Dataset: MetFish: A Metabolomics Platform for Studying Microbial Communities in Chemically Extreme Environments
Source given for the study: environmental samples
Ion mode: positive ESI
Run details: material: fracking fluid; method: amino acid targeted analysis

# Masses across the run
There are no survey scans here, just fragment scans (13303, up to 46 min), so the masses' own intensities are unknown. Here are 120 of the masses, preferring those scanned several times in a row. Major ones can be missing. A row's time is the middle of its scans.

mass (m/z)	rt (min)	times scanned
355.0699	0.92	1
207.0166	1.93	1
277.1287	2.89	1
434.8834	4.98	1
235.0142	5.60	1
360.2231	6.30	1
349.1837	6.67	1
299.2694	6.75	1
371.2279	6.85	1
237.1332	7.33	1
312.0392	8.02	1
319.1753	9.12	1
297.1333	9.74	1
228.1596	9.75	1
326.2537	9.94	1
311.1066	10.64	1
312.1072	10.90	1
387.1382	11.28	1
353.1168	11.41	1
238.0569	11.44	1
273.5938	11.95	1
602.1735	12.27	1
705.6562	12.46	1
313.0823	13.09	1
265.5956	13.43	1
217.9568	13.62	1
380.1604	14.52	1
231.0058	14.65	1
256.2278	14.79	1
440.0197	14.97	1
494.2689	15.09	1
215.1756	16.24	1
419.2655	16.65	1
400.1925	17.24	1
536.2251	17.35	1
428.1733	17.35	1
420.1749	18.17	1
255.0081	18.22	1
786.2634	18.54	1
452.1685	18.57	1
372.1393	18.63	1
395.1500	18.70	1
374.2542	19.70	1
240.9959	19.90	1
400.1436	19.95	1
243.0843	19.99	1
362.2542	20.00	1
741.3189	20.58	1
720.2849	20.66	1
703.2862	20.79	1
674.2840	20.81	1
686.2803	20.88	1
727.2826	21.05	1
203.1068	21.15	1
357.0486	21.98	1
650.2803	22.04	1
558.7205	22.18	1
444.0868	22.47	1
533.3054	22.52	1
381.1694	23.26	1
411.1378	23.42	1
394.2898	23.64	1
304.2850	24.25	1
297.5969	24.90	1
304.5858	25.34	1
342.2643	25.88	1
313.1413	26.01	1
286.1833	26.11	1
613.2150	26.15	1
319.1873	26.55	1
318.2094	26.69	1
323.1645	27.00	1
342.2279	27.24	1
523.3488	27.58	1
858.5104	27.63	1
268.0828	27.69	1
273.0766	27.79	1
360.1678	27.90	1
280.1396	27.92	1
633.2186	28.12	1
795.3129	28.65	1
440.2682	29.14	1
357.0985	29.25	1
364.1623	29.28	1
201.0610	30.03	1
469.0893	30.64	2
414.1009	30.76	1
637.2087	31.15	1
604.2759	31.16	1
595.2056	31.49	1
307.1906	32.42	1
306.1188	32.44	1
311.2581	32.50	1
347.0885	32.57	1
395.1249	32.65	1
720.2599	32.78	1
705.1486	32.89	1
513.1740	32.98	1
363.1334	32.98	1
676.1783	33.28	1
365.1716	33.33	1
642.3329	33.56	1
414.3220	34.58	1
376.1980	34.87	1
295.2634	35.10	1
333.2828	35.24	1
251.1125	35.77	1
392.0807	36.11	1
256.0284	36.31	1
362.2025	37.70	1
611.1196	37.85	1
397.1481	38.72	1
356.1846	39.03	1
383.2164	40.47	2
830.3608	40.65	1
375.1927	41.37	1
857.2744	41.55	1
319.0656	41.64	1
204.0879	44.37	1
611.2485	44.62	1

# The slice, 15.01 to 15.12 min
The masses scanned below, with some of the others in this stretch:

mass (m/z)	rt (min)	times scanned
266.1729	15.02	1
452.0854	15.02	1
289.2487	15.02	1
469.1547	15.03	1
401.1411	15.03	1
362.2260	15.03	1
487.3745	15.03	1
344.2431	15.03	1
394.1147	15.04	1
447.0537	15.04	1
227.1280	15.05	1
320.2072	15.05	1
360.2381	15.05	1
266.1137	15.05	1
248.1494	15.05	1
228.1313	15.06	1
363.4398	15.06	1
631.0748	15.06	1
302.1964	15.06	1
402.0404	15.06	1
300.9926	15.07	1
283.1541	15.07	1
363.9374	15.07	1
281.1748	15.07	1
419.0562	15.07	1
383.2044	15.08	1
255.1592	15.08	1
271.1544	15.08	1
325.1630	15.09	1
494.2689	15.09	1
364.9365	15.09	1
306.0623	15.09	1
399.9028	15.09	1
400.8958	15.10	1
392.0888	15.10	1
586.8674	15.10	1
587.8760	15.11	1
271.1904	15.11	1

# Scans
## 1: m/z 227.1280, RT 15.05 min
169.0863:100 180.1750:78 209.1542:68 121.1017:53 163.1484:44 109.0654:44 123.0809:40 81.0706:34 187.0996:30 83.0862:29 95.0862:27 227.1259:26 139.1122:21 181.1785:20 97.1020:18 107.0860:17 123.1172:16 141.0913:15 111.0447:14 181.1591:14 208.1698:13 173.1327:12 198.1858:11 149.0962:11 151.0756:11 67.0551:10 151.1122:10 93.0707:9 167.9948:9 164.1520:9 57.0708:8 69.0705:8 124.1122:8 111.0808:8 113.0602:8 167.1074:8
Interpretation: The ion is C12H19O4+.
Annotated peaks: 57.0708 C4H9+ (C8H10O4 lost); 67.0551 C5H7+ (C7H12O4 lost); 69.0705 C5H9+ (C7H10O4 lost); 81.0706 C6H9+ (C6H10O4 lost); 83.0862 C6H11+ (C6H8O4 lost); 93.0707 C7H9+ (C5H10O4 lost); 95.0862 C7H11+ (C5H8O4 lost); 97.1020 C7H13+ (C5H6O4 lost); 107.0860 C8H11+ (C4H8O4 lost); 109.0654 C7H9O+ (C5H10O3 lost); 111.0447 C6H7O2+ (C6H12O2 lost); 111.0808 C7H11O+ (C5H8O3 lost); 113.0602 C6H9O2+ (C6H10O2 lost); 121.1017 C9H13+ (C3H6O4 lost); 123.0809 C8H11O+ (C4H8O3 lost); 123.1172 C9H15+ (C3H4O4 lost); 139.1122 C9H15O+ (C3H4O3 lost); 141.0913 C8H13O2+ (C4H6O2 lost); 149.0962 C10H13O+ (C2H6O3 lost); 151.0756 C9H11O2+ (C3H8O2 lost); 151.1122 C10H15O+ (C2H4O3 lost); 167.1074 C10H15O2+ (C2H4O2 lost); 169.0863 C9H13O3+ (C3H6O lost)
Candidates for C12H18O4 [M+H]+, with the chance of each: COC(=O)CC1C2(C)CCCC1(C)C(=O)O2: 0.13; CC(=O)OC12CCCCC1OC(=O)C2(C)C: 0.06; COC(=O)C1(CCC(C)=O)CCC(C)C1=O: 0.04; other: 0.77

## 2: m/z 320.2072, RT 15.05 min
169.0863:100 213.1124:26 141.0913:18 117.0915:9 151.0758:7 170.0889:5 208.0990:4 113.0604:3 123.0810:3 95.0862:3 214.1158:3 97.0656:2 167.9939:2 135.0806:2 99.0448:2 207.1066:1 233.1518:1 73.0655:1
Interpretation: Ion formula probably C15H30NO6+.
Annotated peaks: 117.0915 C6H13O2+; 141.0913 C8H13O2+ (C7H17NO4 lost); 151.0758 C9H11O2+; 169.0863 C9H13O3+

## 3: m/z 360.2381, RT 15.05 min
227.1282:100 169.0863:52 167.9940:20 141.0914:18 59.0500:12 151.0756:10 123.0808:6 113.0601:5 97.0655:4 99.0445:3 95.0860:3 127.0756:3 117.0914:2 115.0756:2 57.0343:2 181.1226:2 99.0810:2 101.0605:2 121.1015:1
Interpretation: Ion formula probably C18H34NO6+.
Annotated peaks: 59.0500 C3H7O+; 113.0601 C6H9O2+; 123.0808 C8H11O+; 141.0914 C8H13O2+; 151.0756 C9H11O2+; 169.0863 C9H13O3+ (C9H21NO3 lost); 227.1282 C12H19O4+ (C6H15NO2 lost)

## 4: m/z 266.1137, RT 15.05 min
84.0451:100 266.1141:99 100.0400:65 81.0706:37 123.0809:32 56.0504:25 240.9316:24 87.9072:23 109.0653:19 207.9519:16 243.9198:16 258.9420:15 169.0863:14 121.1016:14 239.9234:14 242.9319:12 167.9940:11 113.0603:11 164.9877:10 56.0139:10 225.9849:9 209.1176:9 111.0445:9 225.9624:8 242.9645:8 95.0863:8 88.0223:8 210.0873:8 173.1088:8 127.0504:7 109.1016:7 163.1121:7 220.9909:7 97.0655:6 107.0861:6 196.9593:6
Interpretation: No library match. Ranked ion formulas (unconfirmed): C12H16N3O4+ 0.37. Low-mass fragments fit 127.0504 C5H7N2O2+, 123.0809 C8H11O+, 121.1016 C9H13+, 113.0603 C6H9O2+, 111.0445 C6H7O2+, 109.1016 C8H13+, 109.0653 C7H9O+, 107.0861 C8H11+, 100.0400 C4H6NO2+, 97.0655 C6H9O+, 95.0863 C7H11+, 84.0451 C4H6NO+, 81.0706 C6H9+, 56.0504 C3H6N+, 56.0139 C2H2NO+.

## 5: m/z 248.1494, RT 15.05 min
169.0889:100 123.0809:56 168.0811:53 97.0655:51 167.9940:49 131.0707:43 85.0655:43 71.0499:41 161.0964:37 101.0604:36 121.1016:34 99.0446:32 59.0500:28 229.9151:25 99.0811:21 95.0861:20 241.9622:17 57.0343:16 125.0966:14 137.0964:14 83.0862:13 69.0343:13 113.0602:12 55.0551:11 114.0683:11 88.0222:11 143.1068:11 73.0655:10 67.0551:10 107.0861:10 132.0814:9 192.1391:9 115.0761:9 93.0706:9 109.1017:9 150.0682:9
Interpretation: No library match. Formula: undetermined. Low-mass fragments fit 131.0707 C6H11O3+, 125.0966 C8H13O+, 115.0761 C6H11O2+, 113.0602 C6H9O2+, 109.1017 C8H13+, 101.0604 C5H9O2+, 99.0811 C6H11O+, 99.0446 C5H7O2+, 97.0655 C6H9O+, 95.0861 C7H11+, 93.0706 C7H9+, 85.0655 C5H9O+, 83.0862 C6H11+, 73.0655 C4H9O+, 71.0499 C4H7O+, 69.0343 C4H5O+, 67.0551 C5H7+, 59.0500 C3H7O+, 57.0343 C3H5O+, 55.0551 C4H7+.

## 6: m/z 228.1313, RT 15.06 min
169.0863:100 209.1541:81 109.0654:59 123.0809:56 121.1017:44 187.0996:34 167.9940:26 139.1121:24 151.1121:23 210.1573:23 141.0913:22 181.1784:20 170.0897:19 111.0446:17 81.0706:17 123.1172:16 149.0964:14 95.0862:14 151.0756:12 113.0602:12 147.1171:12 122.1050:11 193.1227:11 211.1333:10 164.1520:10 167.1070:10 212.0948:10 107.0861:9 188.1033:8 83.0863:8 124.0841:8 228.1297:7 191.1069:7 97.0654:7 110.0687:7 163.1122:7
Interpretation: The ion is C12H19O4+. What was isolated is the M+1 isotope of that ion.

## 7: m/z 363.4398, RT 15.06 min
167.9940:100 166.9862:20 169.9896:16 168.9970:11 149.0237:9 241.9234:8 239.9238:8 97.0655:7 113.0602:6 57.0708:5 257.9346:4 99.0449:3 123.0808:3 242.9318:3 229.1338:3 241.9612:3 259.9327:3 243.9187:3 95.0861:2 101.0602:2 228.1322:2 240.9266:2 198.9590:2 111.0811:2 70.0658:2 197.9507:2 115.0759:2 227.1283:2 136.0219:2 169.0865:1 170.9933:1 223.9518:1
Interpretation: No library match. Formula: undetermined. Low-mass fragments fit 113.0602 C6H9O2+, 97.0655 C6H9O+, 57.0708 C4H9+.

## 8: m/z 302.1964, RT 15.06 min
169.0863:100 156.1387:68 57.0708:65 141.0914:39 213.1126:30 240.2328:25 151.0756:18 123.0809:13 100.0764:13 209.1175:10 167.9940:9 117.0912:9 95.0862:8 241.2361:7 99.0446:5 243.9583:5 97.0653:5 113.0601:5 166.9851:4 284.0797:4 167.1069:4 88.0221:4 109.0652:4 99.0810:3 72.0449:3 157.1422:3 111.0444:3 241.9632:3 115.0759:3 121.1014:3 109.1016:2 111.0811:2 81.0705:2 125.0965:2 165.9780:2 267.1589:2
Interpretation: The ion is C15H28NO5+.
Annotated peaks: 57.0708 C4H9+; 95.0862 C7H11+; 97.0653 C6H9O+; 99.0446 C5H7O2+; 113.0601 C6H9O2+ (C9H19NO3 lost); 117.0912 C6H13O2+ (C9H15NO3 lost); 123.0809 C8H11O+ (C7H17NO4 lost); 141.0914 C8H13O2+ (C7H15NO3 lost); 151.0756 C9H11O2+; 156.1387 C9H18NO+ (C6H10O4 lost); 169.0863 C9H13O3+ (C6H15NO2 lost); 209.1175 C12H17O3+; 213.1126 C11H17O4+ (C4H11NO lost)

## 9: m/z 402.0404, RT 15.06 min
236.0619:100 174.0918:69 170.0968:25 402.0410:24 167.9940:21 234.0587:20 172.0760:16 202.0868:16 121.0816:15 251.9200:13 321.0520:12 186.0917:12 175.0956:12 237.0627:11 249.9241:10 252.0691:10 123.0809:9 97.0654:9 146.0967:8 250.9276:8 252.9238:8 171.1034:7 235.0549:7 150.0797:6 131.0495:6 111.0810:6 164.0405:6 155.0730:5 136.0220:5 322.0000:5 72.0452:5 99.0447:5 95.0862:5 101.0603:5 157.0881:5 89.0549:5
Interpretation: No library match. Formula: undetermined. Low-mass fragments fit 146.0967 C10H12N+, 123.0809 C8H11O+, 111.0810 C7H11O+, 97.0654 C6H9O+, 72.0452 C3H6NO+.

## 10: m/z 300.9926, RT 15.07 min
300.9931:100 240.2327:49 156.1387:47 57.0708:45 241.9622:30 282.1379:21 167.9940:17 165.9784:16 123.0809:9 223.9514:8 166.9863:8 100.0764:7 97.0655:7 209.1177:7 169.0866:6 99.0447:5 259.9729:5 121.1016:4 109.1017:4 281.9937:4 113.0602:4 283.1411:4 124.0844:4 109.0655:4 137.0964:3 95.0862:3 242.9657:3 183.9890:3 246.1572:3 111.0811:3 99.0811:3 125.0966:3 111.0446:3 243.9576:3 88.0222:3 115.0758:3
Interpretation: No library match. Formula: undetermined. Low-mass fragments fit 100.0764 C5H10NO+, 99.0811 C6H11O+, 99.0447 C5H7O2+, 97.0655 C6H9O+, 95.0862 C7H11+, 57.0708 C4H9+.

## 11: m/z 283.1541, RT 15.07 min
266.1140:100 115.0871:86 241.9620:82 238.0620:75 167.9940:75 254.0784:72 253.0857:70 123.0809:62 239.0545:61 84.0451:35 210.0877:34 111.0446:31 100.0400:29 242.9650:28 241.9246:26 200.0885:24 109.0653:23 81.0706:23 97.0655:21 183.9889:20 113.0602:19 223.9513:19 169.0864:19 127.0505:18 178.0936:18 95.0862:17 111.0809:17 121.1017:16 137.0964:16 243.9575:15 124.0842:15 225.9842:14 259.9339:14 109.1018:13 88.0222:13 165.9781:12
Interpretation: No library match. Formula: undetermined. Mass differences fit C6H10O4 to 137.0964, C6H10O5 to 121.1017. Low-mass fragments fit 123.0809 C8H11O+, 121.1017 C9H13+, 115.0871 C5H11N2O+, 113.0602 C6H9O2+, 111.0809 C7H11O+, 111.0446 C6H7O2+, 109.1018 C8H13+, 109.0653 C7H9O+, 97.0655 C6H9O+, 95.0862 C7H11+, 84.0451 C4H6NO+, 81.0706 C6H9+.

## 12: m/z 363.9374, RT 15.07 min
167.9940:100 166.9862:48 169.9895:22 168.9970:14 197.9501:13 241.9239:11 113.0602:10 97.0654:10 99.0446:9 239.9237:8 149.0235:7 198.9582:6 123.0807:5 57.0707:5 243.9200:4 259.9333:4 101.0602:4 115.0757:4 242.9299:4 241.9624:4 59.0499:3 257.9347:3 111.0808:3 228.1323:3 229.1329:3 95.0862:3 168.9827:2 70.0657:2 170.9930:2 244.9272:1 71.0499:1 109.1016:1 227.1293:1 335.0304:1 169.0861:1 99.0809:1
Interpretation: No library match. Formula: undetermined. Low-mass fragments fit 113.0602 C6H9O2+, 99.0446 C5H7O2+, 97.0654 C6H9O+.

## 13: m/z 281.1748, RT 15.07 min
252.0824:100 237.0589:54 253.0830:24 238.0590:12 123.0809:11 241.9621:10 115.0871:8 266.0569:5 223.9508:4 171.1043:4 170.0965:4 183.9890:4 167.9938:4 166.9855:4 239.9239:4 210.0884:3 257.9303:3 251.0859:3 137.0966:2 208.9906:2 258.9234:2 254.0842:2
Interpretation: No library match. Formula: undetermined. Low-mass fragments fit 123.0809 C8H11O+, 115.0871 C5H11N2O+.

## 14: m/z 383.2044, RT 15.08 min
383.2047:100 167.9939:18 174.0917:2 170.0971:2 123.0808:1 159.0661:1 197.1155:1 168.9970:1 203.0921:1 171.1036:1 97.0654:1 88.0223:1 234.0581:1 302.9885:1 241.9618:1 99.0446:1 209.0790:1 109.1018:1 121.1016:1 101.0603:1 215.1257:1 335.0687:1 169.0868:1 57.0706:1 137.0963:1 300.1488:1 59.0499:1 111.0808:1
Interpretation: Ion formula probably C18H32NaO7+. Another ion of the same compound would help confirm this.

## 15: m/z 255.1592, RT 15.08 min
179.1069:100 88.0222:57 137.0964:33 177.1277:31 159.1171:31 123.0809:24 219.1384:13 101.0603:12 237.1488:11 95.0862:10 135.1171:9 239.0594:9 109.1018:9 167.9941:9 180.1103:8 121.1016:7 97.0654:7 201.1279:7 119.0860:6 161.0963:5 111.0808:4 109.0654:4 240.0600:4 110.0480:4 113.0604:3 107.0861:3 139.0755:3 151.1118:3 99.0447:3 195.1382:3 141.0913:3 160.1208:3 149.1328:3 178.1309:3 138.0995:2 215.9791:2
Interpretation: Likely formula C14H22O4 ([M+H]+, ion C14H23O4+).
Annotated peaks: 95.0862 C7H11+ (C7H12O4 lost); 97.0654 C6H9O+ (C8H14O3 lost); 101.0603 C5H9O2+ (C9H14O2 lost); 109.0654 C7H9O+ (C7H14O3 lost); 109.1018 C8H13+ (C6H10O4 lost); 111.0808 C7H11O+ (C7H12O3 lost); 119.0860 C9H11+ (C5H12O4 lost); 121.1016 C9H13+ (C5H10O4 lost); 123.0809 C8H11O+ (C6H12O3 lost); 135.1171 C10H15+ (C4H8O4 lost); 137.0964 C9H13O+ (C5H10O3 lost); 159.1171 C12H15+; 161.0963 C11H13O+; 177.1277 C12H17O+ (C2H6O3 lost); 179.1069 C11H15O2+ (C3H8O2 lost); 201.1279 C14H17O+ (3 H2O lost); 219.1384 C14H19O2+ (2 H2O lost); 237.1488 C14H21O3+ (H2O lost)

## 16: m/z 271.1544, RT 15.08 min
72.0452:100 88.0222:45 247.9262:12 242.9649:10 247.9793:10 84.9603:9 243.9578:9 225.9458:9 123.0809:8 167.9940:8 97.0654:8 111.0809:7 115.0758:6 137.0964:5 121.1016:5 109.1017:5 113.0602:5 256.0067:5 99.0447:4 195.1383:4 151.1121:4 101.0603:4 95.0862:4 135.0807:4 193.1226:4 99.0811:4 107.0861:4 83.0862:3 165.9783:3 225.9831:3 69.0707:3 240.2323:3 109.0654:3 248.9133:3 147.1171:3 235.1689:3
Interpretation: Ion formula probably C14H23O5+. This spectrum alone may not be enough to confirm it. Some main peaks are unassigned, so the spectrum may be mixed.

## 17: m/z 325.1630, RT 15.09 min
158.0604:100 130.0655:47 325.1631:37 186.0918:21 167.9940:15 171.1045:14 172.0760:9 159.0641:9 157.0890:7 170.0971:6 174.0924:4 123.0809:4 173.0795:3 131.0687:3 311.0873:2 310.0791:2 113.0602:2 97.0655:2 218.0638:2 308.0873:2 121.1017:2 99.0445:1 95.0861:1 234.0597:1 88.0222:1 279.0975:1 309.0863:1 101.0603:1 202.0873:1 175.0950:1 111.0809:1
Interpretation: Ion formula probably C15H26NaO6+. Another ion of the same compound would help confirm this. Some main peaks are unassigned, so the spectrum may be mixed.

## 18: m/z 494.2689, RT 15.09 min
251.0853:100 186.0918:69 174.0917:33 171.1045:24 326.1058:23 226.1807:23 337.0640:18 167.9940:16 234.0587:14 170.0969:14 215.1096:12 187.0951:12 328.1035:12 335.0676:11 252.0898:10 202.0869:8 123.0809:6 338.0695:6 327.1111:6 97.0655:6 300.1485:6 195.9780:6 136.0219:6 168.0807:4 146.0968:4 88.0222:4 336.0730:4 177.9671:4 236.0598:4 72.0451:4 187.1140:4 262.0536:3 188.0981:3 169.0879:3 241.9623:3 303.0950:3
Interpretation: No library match. Ranked ion formulas (unconfirmed): C25H40N3O5S+ 0.12. Low-mass fragments fit 123.0809 C8H11O+, 97.0655 C6H9O+.

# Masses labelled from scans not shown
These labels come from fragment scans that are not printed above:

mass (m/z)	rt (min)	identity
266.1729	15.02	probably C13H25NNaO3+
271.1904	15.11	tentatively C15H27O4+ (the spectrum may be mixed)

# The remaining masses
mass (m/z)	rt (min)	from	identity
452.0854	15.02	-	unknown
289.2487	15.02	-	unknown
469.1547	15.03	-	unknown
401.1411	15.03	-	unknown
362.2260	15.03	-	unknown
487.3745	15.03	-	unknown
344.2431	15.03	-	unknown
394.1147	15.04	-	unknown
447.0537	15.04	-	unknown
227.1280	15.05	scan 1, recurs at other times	C12H19O4+ (perhaps background, or a peak's tail)
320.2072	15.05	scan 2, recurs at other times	tentatively C15H30NO6+ (perhaps background, or a peak's tail)
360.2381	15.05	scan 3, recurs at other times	tentatively C18H34NO6+ (perhaps background, or a peak's tail)
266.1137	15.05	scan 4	unknown
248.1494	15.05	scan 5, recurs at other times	unknown (perhaps background, or a peak's tail)
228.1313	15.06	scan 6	perhaps an isotope peak of C12H19O4+
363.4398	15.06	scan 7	unknown
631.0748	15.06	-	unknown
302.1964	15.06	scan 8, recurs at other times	C15H28NO5+ (perhaps background, or a peak's tail)
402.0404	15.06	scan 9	unknown
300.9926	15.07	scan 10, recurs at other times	unknown (perhaps background, or a peak's tail)
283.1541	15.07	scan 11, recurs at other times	unknown (perhaps background, or a peak's tail)
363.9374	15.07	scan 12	unknown
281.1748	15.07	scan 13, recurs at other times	unknown (perhaps background, or a peak's tail)
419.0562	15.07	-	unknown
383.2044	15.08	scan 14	tentatively C18H32NaO7+
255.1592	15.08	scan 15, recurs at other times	probably C14H22O4 [M+H]+ (perhaps background, or a peak's tail)
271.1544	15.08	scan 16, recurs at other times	tentatively C14H23O5+ (the spectrum may be mixed) (perhaps background, or a peak's tail)
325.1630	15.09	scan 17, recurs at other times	tentatively C15H26NaO6+ (the spectrum may be mixed) (perhaps background, or a peak's tail)
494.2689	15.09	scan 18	unknown
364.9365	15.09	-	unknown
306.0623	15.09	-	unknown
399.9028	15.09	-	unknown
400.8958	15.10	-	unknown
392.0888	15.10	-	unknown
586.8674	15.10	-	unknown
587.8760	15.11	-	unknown